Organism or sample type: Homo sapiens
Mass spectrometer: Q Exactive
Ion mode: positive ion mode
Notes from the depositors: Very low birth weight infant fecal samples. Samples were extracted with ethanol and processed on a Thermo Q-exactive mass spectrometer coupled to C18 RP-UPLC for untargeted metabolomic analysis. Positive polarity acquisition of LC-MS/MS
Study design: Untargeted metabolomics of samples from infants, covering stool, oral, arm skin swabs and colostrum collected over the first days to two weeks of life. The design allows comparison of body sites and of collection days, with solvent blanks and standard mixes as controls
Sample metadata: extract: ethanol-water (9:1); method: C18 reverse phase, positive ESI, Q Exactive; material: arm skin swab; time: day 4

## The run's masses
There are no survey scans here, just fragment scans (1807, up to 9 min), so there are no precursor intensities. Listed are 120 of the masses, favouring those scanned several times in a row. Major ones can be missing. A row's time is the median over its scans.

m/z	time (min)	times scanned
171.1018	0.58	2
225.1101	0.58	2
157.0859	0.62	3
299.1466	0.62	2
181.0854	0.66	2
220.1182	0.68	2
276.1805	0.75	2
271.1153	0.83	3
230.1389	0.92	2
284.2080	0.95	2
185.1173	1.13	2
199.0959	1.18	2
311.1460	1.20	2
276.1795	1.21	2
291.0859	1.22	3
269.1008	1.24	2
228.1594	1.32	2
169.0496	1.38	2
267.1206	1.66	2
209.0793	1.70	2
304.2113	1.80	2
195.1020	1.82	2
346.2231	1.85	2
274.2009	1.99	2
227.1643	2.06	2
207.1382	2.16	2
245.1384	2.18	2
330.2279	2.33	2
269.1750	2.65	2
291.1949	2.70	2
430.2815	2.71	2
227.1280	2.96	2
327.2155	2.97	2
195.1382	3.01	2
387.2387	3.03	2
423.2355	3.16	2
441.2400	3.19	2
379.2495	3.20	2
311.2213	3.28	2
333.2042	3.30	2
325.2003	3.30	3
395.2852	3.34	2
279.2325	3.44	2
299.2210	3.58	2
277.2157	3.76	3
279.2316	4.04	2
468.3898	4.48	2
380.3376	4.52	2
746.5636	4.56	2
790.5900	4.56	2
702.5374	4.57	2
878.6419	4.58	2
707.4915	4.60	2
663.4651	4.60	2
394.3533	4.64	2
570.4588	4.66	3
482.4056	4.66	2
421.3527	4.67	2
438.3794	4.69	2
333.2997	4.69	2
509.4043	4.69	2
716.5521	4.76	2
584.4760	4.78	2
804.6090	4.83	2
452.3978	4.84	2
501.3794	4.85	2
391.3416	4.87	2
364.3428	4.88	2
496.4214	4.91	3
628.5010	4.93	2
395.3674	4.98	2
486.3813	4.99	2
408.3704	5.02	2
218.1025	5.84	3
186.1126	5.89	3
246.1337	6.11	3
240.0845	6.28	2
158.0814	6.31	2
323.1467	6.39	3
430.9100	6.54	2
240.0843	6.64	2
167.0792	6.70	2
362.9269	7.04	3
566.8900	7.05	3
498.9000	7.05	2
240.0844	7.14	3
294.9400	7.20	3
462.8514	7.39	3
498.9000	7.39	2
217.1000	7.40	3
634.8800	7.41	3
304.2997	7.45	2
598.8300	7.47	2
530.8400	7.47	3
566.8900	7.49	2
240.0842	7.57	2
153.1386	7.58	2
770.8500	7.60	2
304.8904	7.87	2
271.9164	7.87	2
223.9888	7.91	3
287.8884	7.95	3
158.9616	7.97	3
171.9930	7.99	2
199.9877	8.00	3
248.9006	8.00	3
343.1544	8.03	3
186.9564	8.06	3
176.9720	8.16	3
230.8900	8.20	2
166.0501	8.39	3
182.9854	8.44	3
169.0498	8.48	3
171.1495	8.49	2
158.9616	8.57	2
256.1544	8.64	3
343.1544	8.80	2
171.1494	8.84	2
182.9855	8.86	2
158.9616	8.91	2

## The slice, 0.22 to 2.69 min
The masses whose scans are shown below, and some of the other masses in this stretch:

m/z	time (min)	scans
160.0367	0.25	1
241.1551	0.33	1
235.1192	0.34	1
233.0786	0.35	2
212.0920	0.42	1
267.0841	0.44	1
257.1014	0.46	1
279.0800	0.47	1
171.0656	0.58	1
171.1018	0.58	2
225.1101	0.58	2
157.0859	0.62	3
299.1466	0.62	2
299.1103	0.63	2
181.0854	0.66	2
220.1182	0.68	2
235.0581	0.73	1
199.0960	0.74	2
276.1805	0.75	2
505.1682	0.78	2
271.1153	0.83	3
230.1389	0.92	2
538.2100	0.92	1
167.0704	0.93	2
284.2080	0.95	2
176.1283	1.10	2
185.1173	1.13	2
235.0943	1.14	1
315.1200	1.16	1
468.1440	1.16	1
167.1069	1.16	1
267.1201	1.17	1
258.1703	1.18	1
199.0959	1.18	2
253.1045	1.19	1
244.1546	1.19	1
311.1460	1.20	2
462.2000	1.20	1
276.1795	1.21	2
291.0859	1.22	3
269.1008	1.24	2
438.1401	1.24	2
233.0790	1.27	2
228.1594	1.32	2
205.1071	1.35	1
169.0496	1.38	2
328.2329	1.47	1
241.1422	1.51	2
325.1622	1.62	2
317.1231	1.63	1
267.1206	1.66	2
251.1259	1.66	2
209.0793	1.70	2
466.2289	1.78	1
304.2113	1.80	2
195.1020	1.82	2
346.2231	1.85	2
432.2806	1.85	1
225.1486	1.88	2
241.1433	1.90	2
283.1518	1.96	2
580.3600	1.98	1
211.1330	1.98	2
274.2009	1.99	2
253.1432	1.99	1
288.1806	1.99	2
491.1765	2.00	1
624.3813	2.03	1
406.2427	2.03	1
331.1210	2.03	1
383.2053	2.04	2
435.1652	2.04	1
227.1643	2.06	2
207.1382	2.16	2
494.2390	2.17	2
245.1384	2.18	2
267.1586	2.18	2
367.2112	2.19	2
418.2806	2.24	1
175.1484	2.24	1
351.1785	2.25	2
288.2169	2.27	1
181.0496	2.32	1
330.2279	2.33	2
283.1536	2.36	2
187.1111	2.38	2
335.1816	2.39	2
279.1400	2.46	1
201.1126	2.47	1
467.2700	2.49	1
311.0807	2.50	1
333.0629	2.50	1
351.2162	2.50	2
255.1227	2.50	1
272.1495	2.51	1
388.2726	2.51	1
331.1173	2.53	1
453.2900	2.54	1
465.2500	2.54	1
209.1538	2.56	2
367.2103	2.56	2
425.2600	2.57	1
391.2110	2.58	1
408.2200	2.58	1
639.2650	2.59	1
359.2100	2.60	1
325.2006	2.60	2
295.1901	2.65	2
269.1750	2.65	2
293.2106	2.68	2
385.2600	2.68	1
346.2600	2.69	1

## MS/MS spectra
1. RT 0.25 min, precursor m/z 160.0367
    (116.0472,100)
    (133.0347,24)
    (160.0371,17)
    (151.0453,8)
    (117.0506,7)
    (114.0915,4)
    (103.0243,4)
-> Likely formula C7H7NO2 ([M+Na]+, ion C7H7NNaO2+). Confidence 0.95.
Possible structures for C7H7NO2 [M+Na]+ (probability):
  Trigonelline, C[n+]1cccc(C(=O)[O-])c1, p=15%
  2-Pyridylacetic acid, O=C(O)Cc1ccccn1, p=11%
  phenylcarbamic acid, O=C(O)Nc1ccccc1, p=6%
  other, p=68%
Annotated peaks:
  116.0472 C6H7NNa+ (CO2 lost)
  160.0371 C7H7NNaO2+ precursor

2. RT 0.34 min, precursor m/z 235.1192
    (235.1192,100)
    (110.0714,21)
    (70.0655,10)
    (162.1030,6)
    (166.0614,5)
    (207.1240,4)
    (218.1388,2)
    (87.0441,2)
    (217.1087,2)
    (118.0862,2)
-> C11H14N4O2, [M+H]+: Cyclo(his-pro) or an isomer (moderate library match). O=C1NC(Cc2cnc[nH]2)C(=O)N2CCCC12.
Annotated peaks:
  70.0655 C4H8N+ (C7H7N3O2 lost)
  110.0714 C5H8N3+ (C6H7NO2 lost)
  162.1030 C9H12N3+ (C2H3NO2 lost)
  166.0614 C7H8N3O2+ (C4H7N lost)
  207.1240 C10H15N4O+ (CO lost)
  217.1087 C11H13N4O+ (H2O lost)
  235.1192 C11H15N4O2+ precursor

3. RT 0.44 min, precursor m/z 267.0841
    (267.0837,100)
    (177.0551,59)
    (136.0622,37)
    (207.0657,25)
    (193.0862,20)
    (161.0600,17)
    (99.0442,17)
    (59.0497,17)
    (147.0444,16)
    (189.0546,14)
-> Composition C11H16NaO6+; not identified further. This ion alone may not settle the call. Confidence 0.95.
Annotated peaks:
  59.0497 C3H7O+
  99.0442 C5H7O2+ (C6H9NaO4 lost)
  147.0444 C9H7O2+
  161.0600 C10H9O2+
  177.0551 C10H9O3+
  189.0546 C11H9O3+
  193.0862 C11H13O3+
  207.0657 C11H11O4+
  267.0837 C11H16NaO6+ precursor

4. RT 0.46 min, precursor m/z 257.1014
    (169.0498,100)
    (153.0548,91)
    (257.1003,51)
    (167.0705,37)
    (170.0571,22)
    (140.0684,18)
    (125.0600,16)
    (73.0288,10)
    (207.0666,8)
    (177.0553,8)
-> Ion formula probably C12H17O6+. Confidence 0.56.
Annotated peaks:
  73.0288 C3H5O2+ (C9H12O4 lost)
  125.0600 C7H9O2+ (C5H8O4 lost)
  153.0548 C8H9O3+ (C4H8O3 lost)
  167.0705 C9H11O3+ (C3H6O3 lost)
  169.0498 C8H9O4+ (C4H8O2 lost)
  170.0571 C8H10O4+•
  177.0553 C10H9O3+
  207.0666 C11H11O4+
  257.1003 C12H17O6+ precursor

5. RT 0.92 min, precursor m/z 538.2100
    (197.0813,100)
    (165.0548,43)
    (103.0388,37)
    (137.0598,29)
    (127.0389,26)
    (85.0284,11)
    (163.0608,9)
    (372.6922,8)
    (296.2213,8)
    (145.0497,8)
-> Likely formula C22H32O14 ([M+NH4]+, ion C22H36NO14+). Confidence 0.96.
Annotated peaks:
  85.0284 C4H5O2+
  103.0388 C4H7O3+
  127.0389 C6H7O3+
  137.0598 C8H9O2+
  145.0497 C6H9O4+
  163.0608 C6H11O5+
  165.0548 C9H9O3+
  197.0813 C10H13O4+
  296.2213 C17H30NO3+

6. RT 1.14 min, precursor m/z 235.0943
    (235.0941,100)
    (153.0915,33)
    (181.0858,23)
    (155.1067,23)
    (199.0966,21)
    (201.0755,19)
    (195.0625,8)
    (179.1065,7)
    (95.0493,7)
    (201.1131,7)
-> Composition C11H16NaO4+; not identified further. This ion alone may not settle the call. Confidence 0.92.
Annotated peaks:
  95.0493 C6H7O+ (C5H9NaO3 lost)
  153.0915 C9H13O2+ (C2H3NaO2 lost)
  155.1067 C9H15O2+ (C2HNaO2 lost)
  181.0858 C10H13O3+ (CH3NaO lost)
  195.0625 C8H12NaO4+ (C3H4 lost)
  199.0966 C10H15O4+ (CHNa lost)
  235.0941 C11H16NaO4+ precursor

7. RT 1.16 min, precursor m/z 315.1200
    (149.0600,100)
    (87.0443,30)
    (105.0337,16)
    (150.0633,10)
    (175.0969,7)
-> Ranked ion formulas (unconfirmed): C13H19N2O7+, score 0.16. Small ions: 87.0443 C4H7O2+.

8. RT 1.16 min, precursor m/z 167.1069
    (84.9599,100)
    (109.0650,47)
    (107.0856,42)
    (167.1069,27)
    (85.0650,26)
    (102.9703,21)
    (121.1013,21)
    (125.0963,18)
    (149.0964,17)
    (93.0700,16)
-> Likely formula C10H14O2 ([M+H]+, ion C10H15O2+). Confidence 0.82.
Annotated peaks:
  85.0650 C5H9O+ (C5H6O lost)
  93.0700 C7H9+ (C3H6O2 lost)
  107.0856 C8H11+ (C2H4O2 lost)
  109.0650 C7H9O+ (C3H6O lost)
  149.0964 C10H13O+ (H2O lost)
  167.1069 C10H15O2+ precursor

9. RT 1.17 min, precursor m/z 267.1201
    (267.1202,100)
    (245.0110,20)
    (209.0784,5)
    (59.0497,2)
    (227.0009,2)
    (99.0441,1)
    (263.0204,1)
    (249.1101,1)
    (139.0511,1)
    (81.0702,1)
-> Likely formula C12H20O5 ([M+Na]+, ion C12H20NaO5+).

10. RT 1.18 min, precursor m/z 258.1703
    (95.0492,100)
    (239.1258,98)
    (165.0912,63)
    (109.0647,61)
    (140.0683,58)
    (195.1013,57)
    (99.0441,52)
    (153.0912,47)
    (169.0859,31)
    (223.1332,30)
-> Composition C13H24NO4+; not identified further. This scan alone may not settle the call. Confidence 0.91.
Annotated peaks:
  95.0492 C6H7O+ (C7H17NO3 lost)
  99.0441 C5H7O2+ (C8H17NO2 lost)
  109.0647 C7H9O+ (C6H15NO3 lost)
  153.0912 C9H13O2+ (C4H11NO2 lost)
  165.0912 C10H13O2+
  169.0859 C9H13O3+ (C4H11NO lost)
  195.1013 C11H15O3+
  223.1332 C13H19O3+ (H2O + NH3 lost)

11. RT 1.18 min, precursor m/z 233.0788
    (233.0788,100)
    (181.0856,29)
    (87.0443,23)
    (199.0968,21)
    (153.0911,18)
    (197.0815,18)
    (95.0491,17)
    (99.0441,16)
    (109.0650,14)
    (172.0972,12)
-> Ion formula probably C11H14NaO4+. This scan alone may not settle the call. Confidence 0.87.
Annotated peaks:
  87.0443 C4H7O2+ (C7H7NaO2 lost)
  95.0491 C6H7O+ (C5H7NaO3 lost)
  99.0441 C5H7O2+ (C6H7NaO2 lost)
  109.0650 C7H9O+ (C4H5NaO3 lost)
  153.0911 C9H13O2+ (C2HNaO2 lost)
  181.0856 C10H13O3+ (CHNaO lost)
  197.0815 C10H13O4+ (CHNa lost)
  233.0788 C11H14NaO4+ precursor

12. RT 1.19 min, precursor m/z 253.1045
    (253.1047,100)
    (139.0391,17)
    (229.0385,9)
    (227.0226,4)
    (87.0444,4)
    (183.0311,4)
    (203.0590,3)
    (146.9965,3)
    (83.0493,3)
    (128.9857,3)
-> Likely formula C11H18O5 ([M+Na]+, ion C11H18NaO5+).

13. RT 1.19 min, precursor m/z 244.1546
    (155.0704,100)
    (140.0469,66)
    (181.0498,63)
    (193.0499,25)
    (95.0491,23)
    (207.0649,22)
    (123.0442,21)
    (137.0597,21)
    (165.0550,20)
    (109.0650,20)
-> Likely formula C12H18O4 ([M+NH4]+, ion C12H22NO4+). Confidence 0.77.
Annotated peaks:
  95.0491 C6H7O+ (C6H15NO3 lost)
  109.0650 C7H9O+ (C5H13NO3 lost)
  123.0442 C7H7O2+
  140.0469 C7H8O3+•
  155.0704 C8H11O3+ (C4H11NO lost)

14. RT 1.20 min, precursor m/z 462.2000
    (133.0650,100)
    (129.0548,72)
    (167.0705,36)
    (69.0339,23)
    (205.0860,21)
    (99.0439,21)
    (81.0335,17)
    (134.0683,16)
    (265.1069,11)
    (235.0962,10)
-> Likely formula C20H28O11 ([M+NH4]+, ion C20H32NO11+). Confidence 0.80.
Annotated peaks:
  69.0339 C4H5O+
  81.0335 C5H5O+
  99.0439 C5H7O2+
  129.0548 C6H9O3+
  133.0650 C9H9O+
  167.0705 C9H11O3+
  205.0860 C12H13O3+
  235.0962 C13H15O4+
  265.1069 C14H17O5+ (C6H15NO6 lost)

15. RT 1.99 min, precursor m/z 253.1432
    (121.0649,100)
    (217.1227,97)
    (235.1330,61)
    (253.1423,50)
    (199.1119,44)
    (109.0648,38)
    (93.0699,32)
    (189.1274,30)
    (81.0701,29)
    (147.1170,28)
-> Composition C14H21O4+; not identified further. Confidence 1.00.
Annotated peaks:
  81.0701 C6H9+ (C8H12O4 lost)
  93.0699 C7H9+ (C7H12O4 lost)
  109.0648 C7H9O+ (C7H12O3 lost)
  121.0649 C8H9O+ (C6H12O3 lost)
  147.1170 C11H15+ (C3H6O4 lost)
  189.1274 C13H17O+ (CH2O2 + H2O lost)
  199.1119 C14H15O+ (3 H2O lost)
  217.1227 C14H17O2+ (2 H2O lost)
  235.1330 C14H19O3+ (H2O lost)
  253.1423 C14H21O4+ precursor

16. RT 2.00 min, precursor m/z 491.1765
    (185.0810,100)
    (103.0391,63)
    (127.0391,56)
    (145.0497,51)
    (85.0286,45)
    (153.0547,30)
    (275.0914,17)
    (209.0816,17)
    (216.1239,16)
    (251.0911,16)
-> Likely formula C21H30O13 ([M+H]+, ion C21H31O13+). Confidence 0.99.
Possible structures for C21H30O13 [M+H]+ (probability):
  COc1cc(OC2OC(COC(=O)CC(C)(O)CC(=O)O)C(O)C(O)C2O)cc(OC)c1OC (in silico), p=21%
  other, p=79%
Annotated peaks:
  85.0286 C4H5O2+
  103.0391 C4H7O3+
  127.0391 C6H7O3+
  145.0497 C6H9O4+
  153.0547 C8H9O3+
  185.0810 C9H13O4+
  209.0816 C11H13O4+
  251.0911 C13H15O5+

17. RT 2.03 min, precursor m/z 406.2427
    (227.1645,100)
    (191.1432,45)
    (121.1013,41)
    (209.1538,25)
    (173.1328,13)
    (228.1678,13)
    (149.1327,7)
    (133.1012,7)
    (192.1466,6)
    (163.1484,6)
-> Likely formula C19H32O8 ([M+NH4]+, ion C19H36NO8+). Confidence 0.97.
Annotated peaks:
  133.1012 C10H13+
  149.1327 C11H17+
  163.1484 C12H19+
  173.1328 C13H17+
  191.1432 C13H19O+
  209.1538 C13H21O2+ (C6H15NO6 lost)
  227.1645 C13H23O3+ (C6H13NO5 lost)

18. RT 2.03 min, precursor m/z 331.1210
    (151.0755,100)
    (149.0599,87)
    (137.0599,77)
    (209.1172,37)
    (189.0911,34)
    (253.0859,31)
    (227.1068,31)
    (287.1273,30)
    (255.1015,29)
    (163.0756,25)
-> Unknown.

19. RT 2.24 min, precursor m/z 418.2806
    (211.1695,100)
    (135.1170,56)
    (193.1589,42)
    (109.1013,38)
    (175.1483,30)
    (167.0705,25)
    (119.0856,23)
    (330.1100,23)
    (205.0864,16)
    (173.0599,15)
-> Likely formula C21H36O7 ([M+NH4]+, ion C21H40NO7+). Confidence 0.85.
Annotated peaks:
  109.1013 C8H13+
  119.0856 C9H11+
  135.1170 C10H15+
  167.0705 C9H11O3+
  173.0599 C11H9O2+
  175.1483 C13H19+
  193.1589 C13H21O+
  205.0864 C12H13O3+
  211.1695 C13H23O2+

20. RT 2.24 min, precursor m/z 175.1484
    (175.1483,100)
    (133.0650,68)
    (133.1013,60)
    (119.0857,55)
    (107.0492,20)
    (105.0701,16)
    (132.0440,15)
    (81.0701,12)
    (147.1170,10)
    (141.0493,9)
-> Composition C13H19+; not identified further. This scan alone may not settle the call. Confidence 0.96.
Annotated peaks:
  81.0701 C6H9+ (C7H10 lost)
  105.0701 C8H9+ (C5H10 lost)
  119.0857 C9H11+ (C4H8 lost)
  133.1013 C10H13+ (C3H6 lost)
  147.1170 C11H15+ (C2H4 lost)
  175.1483 C13H19+ precursor

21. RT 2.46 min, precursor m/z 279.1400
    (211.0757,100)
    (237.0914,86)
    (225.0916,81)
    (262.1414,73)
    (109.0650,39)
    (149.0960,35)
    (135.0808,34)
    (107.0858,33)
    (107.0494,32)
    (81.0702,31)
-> Small ions: 107.0858 C8H11+, 81.0702 C6H9+.

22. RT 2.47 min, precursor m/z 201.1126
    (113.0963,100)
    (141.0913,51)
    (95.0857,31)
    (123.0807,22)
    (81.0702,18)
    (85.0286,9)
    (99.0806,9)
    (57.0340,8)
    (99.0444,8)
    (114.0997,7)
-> Likely formula C10H16O4 ([M+H]+, ion C10H17O4+). Confidence 0.86.
Annotated peaks:
  57.0340 C3H5O+ (C7H12O3 lost)
  81.0702 C6H9+ (C4H8O4 lost)
  85.0286 C4H5O2+ (C6H12O2 lost)
  95.0857 C7H11+ (C3H6O4 lost)
  99.0444 C5H7O2+ (C5H10O2 lost)
  99.0806 C6H11O+ (C4H6O3 lost)
  113.0963 C7H13O+ (C3H4O3 lost)
  141.0913 C8H13O2+ (C2H4O2 lost)

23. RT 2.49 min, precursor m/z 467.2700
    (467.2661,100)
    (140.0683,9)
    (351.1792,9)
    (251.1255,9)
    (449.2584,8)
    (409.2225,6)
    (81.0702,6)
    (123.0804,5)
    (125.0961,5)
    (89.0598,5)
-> Ranked ion formulas (unconfirmed): C19H39N4O9+, score 0.19. Precursor loses H2O to 449.2584. Small ions: 89.0598 C4H9O2+, 81.0702 C6H9+. Possible markers: 89.0598 (polyethylene glycol unit).

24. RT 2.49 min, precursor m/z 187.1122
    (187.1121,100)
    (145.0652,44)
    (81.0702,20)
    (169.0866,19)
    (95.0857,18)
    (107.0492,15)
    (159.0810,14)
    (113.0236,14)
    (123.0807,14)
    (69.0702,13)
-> Composition C13H15O+; not identified further. This scan alone may not settle the call. Confidence 0.91.
Annotated peaks:
  69.0702 C5H9+ (C8H6O lost)
  81.0702 C6H9+ (C7H6O lost)
  95.0857 C7H11+ (C6H4O lost)
  107.0492 C7H7O+ (C6H8 lost)
  145.0652 C10H9O+ (C3H6 lost)
  159.0810 C11H11O+ (C2H4 lost)
  187.1121 C13H15O+ precursor

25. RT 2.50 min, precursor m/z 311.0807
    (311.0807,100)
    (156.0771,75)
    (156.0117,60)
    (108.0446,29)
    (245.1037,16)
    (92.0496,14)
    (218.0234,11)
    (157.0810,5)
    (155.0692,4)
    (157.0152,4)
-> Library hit: Sulfadimethoxine; C12H14N4O4S; [M+H]+; COc1cc(NS(=O)(=O)c2ccc(N)cc2)nc(OC)n1. Alternative with the same formula: Sulfadoxine (COc1ncnc(NS(=O)(=O)c2ccc(N)cc2)c1OC). Compound class: Benzenoids > Benzene and substituted derivatives.
Annotated peaks:
  92.0496 C6H6N+
  108.0446 C6H6NO+
  156.0117 C6H6NO2S+ (C6H9N3O2 lost)
  156.0771 C6H10N3O2+ (C6H5NO2S lost)
  218.0234 C6H8N3O4S+ (C6H7N lost)
  245.1037 C12H13N4O2+ (H2O2S lost)
  311.0807 C12H15N4O4S+ precursor

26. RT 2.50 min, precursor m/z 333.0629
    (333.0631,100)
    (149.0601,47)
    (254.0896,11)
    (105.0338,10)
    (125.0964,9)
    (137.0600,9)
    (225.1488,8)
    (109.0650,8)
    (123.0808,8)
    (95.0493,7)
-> Comes out with scan 25, and the two masses fit one molecule, C12H14N4O4S, as [M+H]+ there and [M+Na]+ here. Tentatively Sulfadimethoxine, COc1cc(NS(=O)(=O)c2ccc(N)cc2)nc(OC)n1 (C12H14N4O4S, [M+Na]+). Confidence 0.56. Class: Benzene and substituted derivatives. This ion alone may not settle the call.
Annotated peaks:
  95.0493 C6H7O+
  105.0338 C7H5O+
  109.0650 C7H9O+
  137.0600 C8H9O2+ (C4H5N4NaO2S lost)
  149.0601 C9H9O2+ (C3H5N4NaO2S lost)
  254.0896 C12H13N3NaO2+ (HNO2S lost)
  333.0631 C12H14N4NaO4S+ precursor

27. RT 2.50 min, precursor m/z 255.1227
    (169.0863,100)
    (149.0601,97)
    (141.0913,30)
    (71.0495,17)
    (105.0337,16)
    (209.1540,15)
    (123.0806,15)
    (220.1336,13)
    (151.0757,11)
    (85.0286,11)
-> Likely formula C13H18O5 ([M+H]+, ion C13H19O5+). Confidence 0.83.
Annotated peaks:
  71.0495 C4H7O+ (C9H12O4 lost)
  85.0286 C4H5O2+ (C9H14O3 lost)
  105.0337 C7H5O+ (C6H14O4 lost)
  141.0913 C8H13O2+ (C5H6O3 lost)
  149.0601 C9H9O2+ (C4H10O3 lost)
  151.0757 C9H11O2+ (C4H8O3 lost)
  169.0863 C9H13O3+ (C4H6O2 lost)

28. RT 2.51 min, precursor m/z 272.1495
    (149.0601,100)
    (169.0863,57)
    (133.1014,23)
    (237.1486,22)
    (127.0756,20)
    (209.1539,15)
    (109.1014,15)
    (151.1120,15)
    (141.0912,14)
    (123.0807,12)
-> Appears at about the same time as scan 27, and together they fit one molecule, C13H18O5, as [M+H]+ there and [M+NH4]+ here. Tentatively 2-[2-(2-hydroxyethoxy)ethoxy]ethyl benzoate, O=C(OCCOCCOCCO)c1ccccc1 (C13H18O5, [M+NH4]+). Confidence 0.56. Class: Benzene and substituted derivatives.
Possible structures for C13H18O5 [M+NH4]+ (probability):
  2-[2-(2-hydroxyethoxy)ethoxy]ethyl benzoate, O=C(OCCOCCOCCO)c1ccccc1, p=56%
  other, p=44%
Annotated peaks:
  109.1014 C8H13+ (C5H9NO5 lost)
  127.0756 C7H11O2+ (C6H11NO3 lost)
  133.1014 C10H13+ (C3H9NO5 lost)
  141.0912 C8H13O2+ (C5H9NO3 lost)
  149.0601 C9H9O2+
  151.1120 C10H15O+ (C3H7NO4 lost)
  169.0863 C9H13O3+ (C4H9NO2 lost)

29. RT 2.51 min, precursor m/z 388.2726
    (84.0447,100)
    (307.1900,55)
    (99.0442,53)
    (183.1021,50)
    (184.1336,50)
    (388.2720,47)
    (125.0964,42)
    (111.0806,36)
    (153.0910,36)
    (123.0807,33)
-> Small ions: 84.0447 C4H6NO+. Possible markers: 84.0447 (glutamate or glutamine fragment).

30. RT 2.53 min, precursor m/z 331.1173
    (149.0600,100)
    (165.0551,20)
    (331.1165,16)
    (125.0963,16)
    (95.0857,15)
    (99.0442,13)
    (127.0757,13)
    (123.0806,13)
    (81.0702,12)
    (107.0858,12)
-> Likely formula C18H18O6 ([M+H]+, ion C18H19O6+). This scan alone may not settle the call. Confidence 0.79.
Annotated peaks:
  81.0702 C6H9+
  95.0857 C7H11+
  99.0442 C5H7O2+
  107.0858 C8H11+
  127.0757 C7H11O2+
  149.0600 C9H9O2+ (C9H10O4 lost)
  165.0551 C9H9O3+ (C9H10O3 lost)
  331.1165 C18H19O6+ precursor

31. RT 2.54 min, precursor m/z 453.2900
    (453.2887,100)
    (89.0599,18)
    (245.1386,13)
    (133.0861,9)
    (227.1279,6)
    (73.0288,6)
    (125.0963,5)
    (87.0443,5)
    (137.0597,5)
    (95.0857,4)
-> Ranked ion formulas (unconfirmed): C22H47O5P2+, score 0.11. Small ions: 95.0857 C7H11+, 89.0599 C4H9O2+, 87.0443 C4H7O2+, 73.0288 C3H5O2+. Possible markers: 89.0599 (polyethylene glycol unit).

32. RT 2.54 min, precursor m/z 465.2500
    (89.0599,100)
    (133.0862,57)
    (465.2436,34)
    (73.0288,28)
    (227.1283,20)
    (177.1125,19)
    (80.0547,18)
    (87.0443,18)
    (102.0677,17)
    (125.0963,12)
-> Ion formula probably C25H37O8+. Confidence 0.68.
Annotated peaks:
  73.0288 C3H5O2+
  87.0443 C4H7O2+
  89.0599 C4H9O2+
  133.0862 C6H13O3+
  177.1125 C8H17O4+
  227.1283 C12H19O4+
  465.2436 C25H37O8+ precursor

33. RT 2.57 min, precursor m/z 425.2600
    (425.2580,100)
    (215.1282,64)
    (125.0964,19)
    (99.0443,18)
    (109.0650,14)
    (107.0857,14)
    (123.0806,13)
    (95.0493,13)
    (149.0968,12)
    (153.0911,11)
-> Small ions: 149.0968 C10H13O+, 107.0857 C8H11+.

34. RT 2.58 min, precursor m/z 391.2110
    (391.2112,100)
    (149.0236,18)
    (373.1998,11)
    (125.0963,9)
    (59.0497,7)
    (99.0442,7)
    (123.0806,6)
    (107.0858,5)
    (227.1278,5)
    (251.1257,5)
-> Composition C22H31O6+; not identified further. Confidence 1.00.
Annotated peaks:
  59.0497 C3H7O+
  99.0442 C5H7O2+
  107.0858 C8H11+
  149.0236 C8H5O3+
  227.1278 C12H19O4+ (C10H12O2 lost)
  373.1998 C22H29O5+ (H2O lost)
  391.2112 C22H31O6+ precursor

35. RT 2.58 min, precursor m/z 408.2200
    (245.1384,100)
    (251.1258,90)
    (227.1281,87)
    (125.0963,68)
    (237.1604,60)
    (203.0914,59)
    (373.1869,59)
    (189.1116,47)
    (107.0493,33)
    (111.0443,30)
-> Ion formula probably C18H34NO9+.
Annotated peaks:
  107.0493 C7H7O+
  111.0443 C6H7O2+
  189.1116 C9H17O4+
  203.0914 C9H15O5+
  227.1281 C12H19O4+ (C6H15NO5 lost)
  245.1384 C12H21O5+ (C6H13NO4 lost)
  373.1869 C18H29O8+ (H2O + NH3 lost)

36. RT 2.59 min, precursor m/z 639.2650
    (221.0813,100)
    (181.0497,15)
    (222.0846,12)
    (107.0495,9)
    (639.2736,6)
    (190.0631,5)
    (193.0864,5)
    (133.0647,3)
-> Level 4: C35H37F3N2O6 | [M+H]+.

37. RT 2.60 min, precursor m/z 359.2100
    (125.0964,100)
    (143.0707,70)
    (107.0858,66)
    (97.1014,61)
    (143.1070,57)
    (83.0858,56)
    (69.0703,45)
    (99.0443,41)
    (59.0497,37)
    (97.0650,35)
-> Small ions: 107.0858 C8H11+, 97.1014 C7H13+, 83.0858 C6H11+, 69.0703 C5H9+, 59.0497 C3H7O+.

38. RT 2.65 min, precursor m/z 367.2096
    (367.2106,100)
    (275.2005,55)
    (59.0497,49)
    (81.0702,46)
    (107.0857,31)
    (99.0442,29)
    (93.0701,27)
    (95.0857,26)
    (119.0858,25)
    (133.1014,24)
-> Ion formula probably C20H31O6+. This scan alone may not settle the call. Confidence 0.77.
Annotated peaks:
  59.0497 C3H7O+
  81.0702 C6H9+
  93.0701 C7H9+
  95.0857 C7H11+
  99.0442 C5H7O2+
  107.0857 C8H11+
  119.0858 C9H11+
  133.1014 C10H13+
  275.2005 C18H27O2+ (C2H4O4 lost)
  367.2106 C20H31O6+ precursor

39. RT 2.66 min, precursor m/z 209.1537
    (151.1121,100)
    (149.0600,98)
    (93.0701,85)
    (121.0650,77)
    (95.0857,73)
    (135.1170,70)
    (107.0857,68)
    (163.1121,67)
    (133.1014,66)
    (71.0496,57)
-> Likely formula C13H20O2 ([M+H]+, ion C13H21O2+). Confidence 0.89.
Annotated peaks:
  71.0496 C4H7O+ (C9H14O lost)
  93.0701 C7H9+ (C6H12O2 lost)
  95.0857 C7H11+ (C6H10O2 lost)
  107.0857 C8H11+ (C5H10O2 lost)
  121.0650 C8H9O+ (C5H12O lost)
  133.1014 C10H13+ (C3H8O2 lost)
  135.1170 C10H15+ (C3H6O2 lost)
  151.1121 C10H15O+ (C3H6O lost)
  163.1121 C11H15O+ (C2H6O lost)

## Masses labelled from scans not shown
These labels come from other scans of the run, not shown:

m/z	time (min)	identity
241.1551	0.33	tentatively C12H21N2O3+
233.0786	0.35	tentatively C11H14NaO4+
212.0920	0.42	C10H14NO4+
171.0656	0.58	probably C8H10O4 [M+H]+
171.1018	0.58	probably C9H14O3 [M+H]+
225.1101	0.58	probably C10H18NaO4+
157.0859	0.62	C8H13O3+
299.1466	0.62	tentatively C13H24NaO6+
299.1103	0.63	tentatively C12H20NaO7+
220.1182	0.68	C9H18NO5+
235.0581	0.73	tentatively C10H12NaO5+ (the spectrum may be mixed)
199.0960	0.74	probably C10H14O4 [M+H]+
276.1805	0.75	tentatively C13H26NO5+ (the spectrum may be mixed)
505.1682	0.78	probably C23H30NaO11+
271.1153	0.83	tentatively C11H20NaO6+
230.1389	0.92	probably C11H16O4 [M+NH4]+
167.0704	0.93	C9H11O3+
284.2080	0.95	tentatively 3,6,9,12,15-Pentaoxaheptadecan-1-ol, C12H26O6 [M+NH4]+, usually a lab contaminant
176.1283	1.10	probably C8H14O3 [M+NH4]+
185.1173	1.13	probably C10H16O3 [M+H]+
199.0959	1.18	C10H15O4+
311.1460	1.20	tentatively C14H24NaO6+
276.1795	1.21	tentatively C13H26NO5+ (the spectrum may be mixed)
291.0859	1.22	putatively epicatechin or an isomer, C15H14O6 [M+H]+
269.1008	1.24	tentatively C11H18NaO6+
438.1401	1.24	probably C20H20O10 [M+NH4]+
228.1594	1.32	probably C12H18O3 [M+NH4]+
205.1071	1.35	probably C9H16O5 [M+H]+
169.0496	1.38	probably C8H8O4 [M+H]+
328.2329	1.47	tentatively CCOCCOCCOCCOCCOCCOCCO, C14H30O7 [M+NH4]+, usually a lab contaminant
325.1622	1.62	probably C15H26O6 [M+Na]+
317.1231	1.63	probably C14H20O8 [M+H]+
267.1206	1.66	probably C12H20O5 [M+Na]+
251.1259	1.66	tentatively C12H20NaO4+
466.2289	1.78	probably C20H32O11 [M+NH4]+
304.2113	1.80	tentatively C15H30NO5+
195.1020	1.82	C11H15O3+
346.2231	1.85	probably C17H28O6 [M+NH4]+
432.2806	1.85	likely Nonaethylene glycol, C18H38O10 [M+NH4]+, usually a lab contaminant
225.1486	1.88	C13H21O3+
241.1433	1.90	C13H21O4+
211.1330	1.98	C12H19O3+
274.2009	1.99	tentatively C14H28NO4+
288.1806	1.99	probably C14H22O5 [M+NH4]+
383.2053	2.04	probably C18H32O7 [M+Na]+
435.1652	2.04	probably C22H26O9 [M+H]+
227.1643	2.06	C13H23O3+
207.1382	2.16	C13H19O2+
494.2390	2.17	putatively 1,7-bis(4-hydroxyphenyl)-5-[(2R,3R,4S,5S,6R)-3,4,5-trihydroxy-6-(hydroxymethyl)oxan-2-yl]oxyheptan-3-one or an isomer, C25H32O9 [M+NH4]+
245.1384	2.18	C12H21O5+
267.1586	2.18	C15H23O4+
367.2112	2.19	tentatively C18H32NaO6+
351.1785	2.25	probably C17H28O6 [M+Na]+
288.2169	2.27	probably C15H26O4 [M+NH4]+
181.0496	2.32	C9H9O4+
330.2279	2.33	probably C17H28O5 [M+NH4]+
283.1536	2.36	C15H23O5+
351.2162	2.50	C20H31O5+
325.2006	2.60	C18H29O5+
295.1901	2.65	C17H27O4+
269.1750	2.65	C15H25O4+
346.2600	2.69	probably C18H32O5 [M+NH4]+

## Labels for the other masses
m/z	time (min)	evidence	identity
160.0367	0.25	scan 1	probably C7H7NO2 [M+Na]+
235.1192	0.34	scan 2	tentatively Cyclo(his-pro) or an isomer, C11H14N4O2 [M+H]+
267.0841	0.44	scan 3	probably C11H16NaO6+
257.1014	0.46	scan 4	tentatively C12H17O6+
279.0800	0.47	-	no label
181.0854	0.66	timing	probably [M+H-H2O]+ of the molecule that gives 199.0960 (C10H14O4)
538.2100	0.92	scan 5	probably C22H32O14 [M+NH4]+
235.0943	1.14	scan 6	probably C11H16NaO4+
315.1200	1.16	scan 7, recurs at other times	no label (perhaps background, or a peak's tail)
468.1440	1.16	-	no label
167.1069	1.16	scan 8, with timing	probably [M+H-H2O]+ of the molecule that gives 185.1173 (C10H16O3)
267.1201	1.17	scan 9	probably C12H20O5 [M+Na]+
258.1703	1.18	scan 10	probably C13H24NO4+
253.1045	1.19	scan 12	probably C11H18O5 [M+Na]+
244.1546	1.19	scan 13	probably C12H18O4 [M+NH4]+
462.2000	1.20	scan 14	probably C20H28O11 [M+NH4]+
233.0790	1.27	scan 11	tentatively C11H14NaO4+
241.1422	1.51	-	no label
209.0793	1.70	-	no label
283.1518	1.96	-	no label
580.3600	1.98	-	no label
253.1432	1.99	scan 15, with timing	probably [M+H-H2O]+ of the molecule that gives 288.1806 (C14H22O5)
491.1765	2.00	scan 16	probably C21H30O13 [M+H]+
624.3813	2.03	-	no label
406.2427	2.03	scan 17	probably C19H32O8 [M+NH4]+
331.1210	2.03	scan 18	no label
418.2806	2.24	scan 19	probably C21H36O7 [M+NH4]+
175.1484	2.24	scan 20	probably C13H19+
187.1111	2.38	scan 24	probably C13H15O+
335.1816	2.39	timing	probably [M+Na]+ of the molecule that gives 330.2279 (C17H28O5)
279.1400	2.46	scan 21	no label
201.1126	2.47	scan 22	probably C10H16O4 [M+H]+
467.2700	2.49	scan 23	no label
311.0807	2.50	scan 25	putatively Sulfadimethoxine or an isomer, C12H14N4O4S [M+H]+, often an added standard
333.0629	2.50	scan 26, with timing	probably [M+Na]+ of the molecule that gives 311.0807 (putatively Sulfadimethoxine or an isomer), often an added standard
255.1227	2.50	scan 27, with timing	probably [M+H]+ of the molecule that gives 272.1495 (tentatively 2-[2-(2-hydroxyethoxy)ethoxy]ethyl benzoate), usually a lab contaminant
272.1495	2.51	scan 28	tentatively 2-[2-(2-hydroxyethoxy)ethoxy]ethyl benzoate, C13H18O5 [M+NH4]+, usually a lab contaminant
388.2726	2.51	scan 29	no label
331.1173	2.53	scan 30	probably C18H18O6 [M+H]+
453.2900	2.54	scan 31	no label
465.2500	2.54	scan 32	tentatively C25H37O8+
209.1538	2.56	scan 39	probably C13H20O2 [M+H]+
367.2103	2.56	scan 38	tentatively C20H31O6+
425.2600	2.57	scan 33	no label
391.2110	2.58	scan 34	C22H31O6+
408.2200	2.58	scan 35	tentatively C18H34NO9+
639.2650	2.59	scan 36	probably C35H37F3N2O6 [M+H]+
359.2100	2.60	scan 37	no label
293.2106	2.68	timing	probably [M+H-2H2O]+ of the molecule that gives 346.2600 (C18H32O5)
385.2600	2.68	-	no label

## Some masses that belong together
- At 0.74 min, 2 masses probably come from one molecule, C10H14O4: 199.0960 [M+H]+ and 181.0854 [M+H-H2O]+.
- At 1.13 min, 2 masses probably come from one molecule, C10H16O3: 185.1173 [M+H]+ and 167.1069 [M+H-H2O]+.
- At 1.99 min, 2 masses probably come from one molecule, C14H22O5: 288.1806 [M+NH4]+ and 253.1432 [M+H-H2O]+.
- At 2.33 min, 2 masses probably come from one molecule, C17H28O5: 330.2279 [M+NH4]+ and 335.1816 [M+Na]+.
- At 2.50 min, 2 masses probably come from one molecule, putatively Sulfadimethoxine or an isomer (C12H14N4O4S), often an added standard: 311.0807 [M+H]+ and 333.0629 [M+Na]+.
- At 2.51 min, 2 masses probably come from one molecule, tentatively 2-[2-(2-hydroxyethoxy)ethoxy]ethyl benzoate (C13H18O5), usually a lab contaminant: 272.1495 [M+NH4]+ and 255.1227 [M+H]+.
- At 2.69 min, 2 masses probably come from one molecule, C18H32O5: 346.2600 [M+NH4]+ and 293.2106 [M+H-2H2O]+.